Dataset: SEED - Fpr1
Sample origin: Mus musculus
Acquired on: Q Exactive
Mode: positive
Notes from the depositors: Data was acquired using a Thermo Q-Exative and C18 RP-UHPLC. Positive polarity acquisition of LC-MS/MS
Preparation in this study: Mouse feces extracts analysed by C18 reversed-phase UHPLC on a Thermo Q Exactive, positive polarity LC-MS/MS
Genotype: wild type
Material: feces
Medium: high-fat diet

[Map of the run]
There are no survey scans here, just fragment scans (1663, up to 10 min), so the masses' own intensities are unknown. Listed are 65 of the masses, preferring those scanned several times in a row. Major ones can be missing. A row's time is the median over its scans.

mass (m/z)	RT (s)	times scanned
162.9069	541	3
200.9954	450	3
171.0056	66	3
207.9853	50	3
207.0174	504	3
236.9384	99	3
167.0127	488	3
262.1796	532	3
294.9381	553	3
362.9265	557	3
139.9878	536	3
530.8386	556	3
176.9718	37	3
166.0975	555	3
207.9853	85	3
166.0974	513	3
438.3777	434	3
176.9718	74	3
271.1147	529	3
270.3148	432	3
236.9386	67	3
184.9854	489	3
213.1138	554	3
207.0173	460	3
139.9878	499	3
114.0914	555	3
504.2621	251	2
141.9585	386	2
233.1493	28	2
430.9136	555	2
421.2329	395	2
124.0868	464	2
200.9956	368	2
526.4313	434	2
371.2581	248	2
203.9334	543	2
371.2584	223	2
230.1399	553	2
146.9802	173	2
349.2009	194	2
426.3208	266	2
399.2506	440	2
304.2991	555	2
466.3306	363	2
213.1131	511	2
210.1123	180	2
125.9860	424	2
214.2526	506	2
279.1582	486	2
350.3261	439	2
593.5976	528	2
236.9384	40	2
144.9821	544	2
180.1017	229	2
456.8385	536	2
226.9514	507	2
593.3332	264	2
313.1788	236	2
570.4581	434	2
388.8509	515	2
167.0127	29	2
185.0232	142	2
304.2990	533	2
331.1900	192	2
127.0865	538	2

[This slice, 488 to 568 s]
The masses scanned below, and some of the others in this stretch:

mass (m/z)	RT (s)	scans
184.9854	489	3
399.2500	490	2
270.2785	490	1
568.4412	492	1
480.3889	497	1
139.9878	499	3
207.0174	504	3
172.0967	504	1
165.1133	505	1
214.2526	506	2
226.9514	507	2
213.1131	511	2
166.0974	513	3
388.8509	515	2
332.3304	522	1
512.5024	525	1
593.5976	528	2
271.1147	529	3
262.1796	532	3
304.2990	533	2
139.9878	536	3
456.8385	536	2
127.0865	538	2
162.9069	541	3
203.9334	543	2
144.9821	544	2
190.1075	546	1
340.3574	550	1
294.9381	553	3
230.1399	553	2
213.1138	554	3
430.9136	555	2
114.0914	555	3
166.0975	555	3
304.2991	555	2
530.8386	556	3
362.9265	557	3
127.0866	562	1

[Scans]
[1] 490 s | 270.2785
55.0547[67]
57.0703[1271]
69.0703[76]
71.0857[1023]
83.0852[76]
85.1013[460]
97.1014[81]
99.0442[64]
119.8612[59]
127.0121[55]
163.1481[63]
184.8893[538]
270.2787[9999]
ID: Assigned product ions: 85.1013 C6H13+, 71.0857 C5H11+, 57.0703 C4H9+. The ion is C17H36NO+. Confidence 1.00.

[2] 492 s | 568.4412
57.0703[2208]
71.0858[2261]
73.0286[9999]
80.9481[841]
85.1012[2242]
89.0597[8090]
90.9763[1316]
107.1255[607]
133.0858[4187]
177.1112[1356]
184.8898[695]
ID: Fragments: 133.0858 C6H13O3+, 89.0597 C4H9O2+, 73.0286 C3H5O2+, 71.0858 C5H11+. Ion C29H62NO9+, likely [M+NH4]+ of C29H58O9; structure open. Confidence 0.98. Class: Carboxylic acids and derivatives.

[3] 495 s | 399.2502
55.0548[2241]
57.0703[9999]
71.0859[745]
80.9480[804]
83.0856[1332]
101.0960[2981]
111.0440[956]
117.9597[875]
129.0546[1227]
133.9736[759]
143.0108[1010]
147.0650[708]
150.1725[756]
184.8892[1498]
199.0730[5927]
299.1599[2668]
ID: Fragments: 199.0730 C6H16O5P+, 101.0960 C6H13O+, 57.0703 C4H9+, 55.0548 C4H7+. [M+H]+ of C18H39O7P: Tri(butoxyethyl)phosphate, CCCCOCCOP(=O)(OCCOCCCC)OCCOCCCC. Confidence 0.93. Class: Organic phosphoric acids and derivatives.
Structure candidates for C18H39O7P [M+H]+, most likely first: Tri(butoxyethyl)phosphate, CCCCOCCOP(=O)(OCCOCCCC)OCCOCCCC (93%) | none of these (7%)

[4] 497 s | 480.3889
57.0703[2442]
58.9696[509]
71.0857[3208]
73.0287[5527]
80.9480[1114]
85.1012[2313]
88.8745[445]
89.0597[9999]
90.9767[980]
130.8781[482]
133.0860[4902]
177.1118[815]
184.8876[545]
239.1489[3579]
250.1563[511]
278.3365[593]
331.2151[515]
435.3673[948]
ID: Ion C25H54NO7+, likely [M+NH4]+ of C25H50O7; structure open. Confidence 0.94. Class: Carboxylic acids and derivatives.
Structure candidates for C25H50O7 [M+NH4]+, most likely first: CCCCCCCCCCCCCCOCCOCCOCCOCCOCCOC=O (in silico) (11%) | CCCCCCCCCCCCCOCCOCCOCCOCCOCCOC(C)=O (5%) | none of these (84%)

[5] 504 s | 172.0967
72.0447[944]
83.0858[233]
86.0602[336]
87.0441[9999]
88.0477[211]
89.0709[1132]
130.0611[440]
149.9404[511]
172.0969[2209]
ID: Assigned ions: 87.0441 C4H7O2+, 72.0447 C3H6NO+. The ion is C8H14NO3+. Confidence 0.91.

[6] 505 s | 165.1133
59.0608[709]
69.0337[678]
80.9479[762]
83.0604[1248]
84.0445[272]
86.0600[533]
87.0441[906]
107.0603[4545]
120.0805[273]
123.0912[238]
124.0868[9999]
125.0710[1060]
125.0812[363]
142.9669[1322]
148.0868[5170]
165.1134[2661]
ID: The ion is C8H13N4+. Confidence 1.00.

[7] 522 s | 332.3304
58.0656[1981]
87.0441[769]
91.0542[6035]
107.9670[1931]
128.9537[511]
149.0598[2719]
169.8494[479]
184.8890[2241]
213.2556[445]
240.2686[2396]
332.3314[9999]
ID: [M]+ of C23H42N: Benzyl-dimethyl-tetradecylammonium, CCCCCCCCCCCCCC[N+](C)(C)Cc1ccccc1, or an isomer much like it. Confidence 0.96. Class: Benzene and substituted derivatives.

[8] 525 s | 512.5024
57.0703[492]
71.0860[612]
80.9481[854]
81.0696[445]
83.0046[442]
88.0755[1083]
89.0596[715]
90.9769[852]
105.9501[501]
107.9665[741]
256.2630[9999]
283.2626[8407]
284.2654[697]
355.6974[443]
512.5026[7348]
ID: Fragments: 283.2626 C18H35O2+, 256.2630 C16H34NO+. The ion is C32H66NO3+. Confidence 0.99.

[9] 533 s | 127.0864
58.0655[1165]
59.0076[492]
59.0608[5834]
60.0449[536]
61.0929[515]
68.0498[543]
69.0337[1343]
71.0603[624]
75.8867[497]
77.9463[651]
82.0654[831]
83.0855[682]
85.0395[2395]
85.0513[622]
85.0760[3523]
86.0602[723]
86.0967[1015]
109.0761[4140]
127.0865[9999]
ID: Assigned ions: 109.0761 C6H9N2+, 85.0760 C4H9N2+, 59.0608 C2H7N2+. The ion is C6H11N2O+. Confidence 1.00.

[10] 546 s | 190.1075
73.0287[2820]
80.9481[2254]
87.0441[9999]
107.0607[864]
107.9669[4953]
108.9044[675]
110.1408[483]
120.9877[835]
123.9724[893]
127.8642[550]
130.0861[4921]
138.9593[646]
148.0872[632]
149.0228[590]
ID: Assigned product ions: 130.0861 C6H12NO2+, 87.0441 C4H7O2+, 73.0287 C3H5O2+. The ion is C8H16NO4+. Confidence 0.97.

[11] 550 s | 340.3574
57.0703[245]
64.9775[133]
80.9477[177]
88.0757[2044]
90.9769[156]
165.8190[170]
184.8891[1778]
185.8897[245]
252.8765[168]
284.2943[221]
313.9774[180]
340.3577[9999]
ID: Assigned product ions: 284.2943 C18H38NO+, 88.0757 C4H10NO+, 57.0703 C4H9+. Ion C22H46NO+, likely [M+H]+ of C22H45NO; structure open. Confidence 0.95.
Structure candidates for C22H45NO [M+H]+, most likely first: N-octadecylbutanamide, CCCCCCCCCCCCCCCCCCNC(=O)CCC (19%) | 2-methyl-N-octadecylpropanamide, CCCCCCCCCCCCCCCCCCNC(=O)C(C)C (5%) | Docosanamide, CCCCCCCCCCCCCCCCCCCCCC(N)=O (5%) | none of these (71%)

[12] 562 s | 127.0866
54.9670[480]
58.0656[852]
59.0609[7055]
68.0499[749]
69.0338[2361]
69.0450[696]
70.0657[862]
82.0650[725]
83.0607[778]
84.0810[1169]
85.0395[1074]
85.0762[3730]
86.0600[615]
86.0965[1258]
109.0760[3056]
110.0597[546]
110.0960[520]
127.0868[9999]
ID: Fragment formulas: 109.0760 C6H9N2+, 85.0762 C4H9N2+, 85.0395 C3H5N2O+, 84.0810 C5H10N+, 69.0338 C4H5O+, 59.0609 C2H7N2+. Ion C6H11N2O+, likely [M+H]+ of C6H10N2O; structure open. Confidence 0.86.
Structure candidates for C6H10N2O [M+H]+, most likely first: 2,4-dimethyl-4,5-dihydro-1H-pyrimidin-6-one, CC1=NC(C)CC(=O)N1 (9%) | 2,5-dimethyl-4,5-dihydro-1H-pyrimidin-6-one, CC1=NCC(C)C(=O)N1 (5%) | none of these (86%)

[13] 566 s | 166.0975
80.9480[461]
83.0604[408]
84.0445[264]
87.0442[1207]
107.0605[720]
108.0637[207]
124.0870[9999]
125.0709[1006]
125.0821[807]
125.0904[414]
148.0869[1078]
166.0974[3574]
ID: Assigned product ions: 148.0869 C8H10N3+, 125.0709 C6H9N2O+, 124.0870 C6H10N3+. Ion C8H12N3O+, likely [M+H]+ of C8H11N3O; structure open. Confidence 0.88.
Structure candidates for C8H11N3O [M+H]+, most likely first: N-(2,5-dimethylpyrimidin-4-yl)acetamide, CC(=O)Nc1nc(C)ncc1C (in silico) (9%) | CC(=O)Nc1cnc(C)nc1C (in silico) (4%) | CC(=O)Nc1nc(C)cnc1C (in silico) (4%) | none of these (83%)

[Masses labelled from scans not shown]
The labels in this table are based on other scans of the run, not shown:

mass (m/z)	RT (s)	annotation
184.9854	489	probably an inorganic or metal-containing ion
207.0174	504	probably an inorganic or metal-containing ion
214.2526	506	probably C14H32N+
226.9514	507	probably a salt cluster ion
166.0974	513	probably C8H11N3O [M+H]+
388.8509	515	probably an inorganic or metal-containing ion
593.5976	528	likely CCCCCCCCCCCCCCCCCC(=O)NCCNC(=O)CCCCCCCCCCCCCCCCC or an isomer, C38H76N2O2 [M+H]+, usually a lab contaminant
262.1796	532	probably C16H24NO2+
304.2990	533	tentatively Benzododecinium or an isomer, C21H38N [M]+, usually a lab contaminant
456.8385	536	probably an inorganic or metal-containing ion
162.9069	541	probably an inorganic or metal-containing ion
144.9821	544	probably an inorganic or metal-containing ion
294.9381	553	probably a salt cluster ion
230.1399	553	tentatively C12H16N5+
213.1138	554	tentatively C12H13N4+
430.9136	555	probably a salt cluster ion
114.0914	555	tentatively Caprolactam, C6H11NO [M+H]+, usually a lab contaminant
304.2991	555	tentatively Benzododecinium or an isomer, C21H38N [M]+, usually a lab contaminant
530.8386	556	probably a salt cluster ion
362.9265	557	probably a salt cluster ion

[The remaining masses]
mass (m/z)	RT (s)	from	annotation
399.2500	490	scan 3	Tri(butoxyethyl)phosphate, C18H39O7P [M+H]+, usually a lab contaminant
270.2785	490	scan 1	C17H36NO+
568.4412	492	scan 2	probably C29H58O9 [M+NH4]+, in a PEG-type series, so probably a contaminant
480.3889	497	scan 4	probably C25H50O7 [M+NH4]+, in a PEG-type series, so probably a contaminant
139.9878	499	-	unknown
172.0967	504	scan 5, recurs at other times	C8H14NO3+ (perhaps background, or a peak's tail)
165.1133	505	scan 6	C8H13N4+
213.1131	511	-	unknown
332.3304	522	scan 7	Benzyl-dimethyl-tetradecylammonium or an isomer, C23H42N [M]+, usually a lab contaminant
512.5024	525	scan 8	C32H66NO3+
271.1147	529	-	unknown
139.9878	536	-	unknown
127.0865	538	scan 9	C6H11N2O+
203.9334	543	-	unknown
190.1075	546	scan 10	C8H16NO4+
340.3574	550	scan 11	probably C22H45NO [M+H]+
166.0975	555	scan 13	probably C8H11N3O [M+H]+
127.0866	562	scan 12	probably C6H10N2O [M+H]+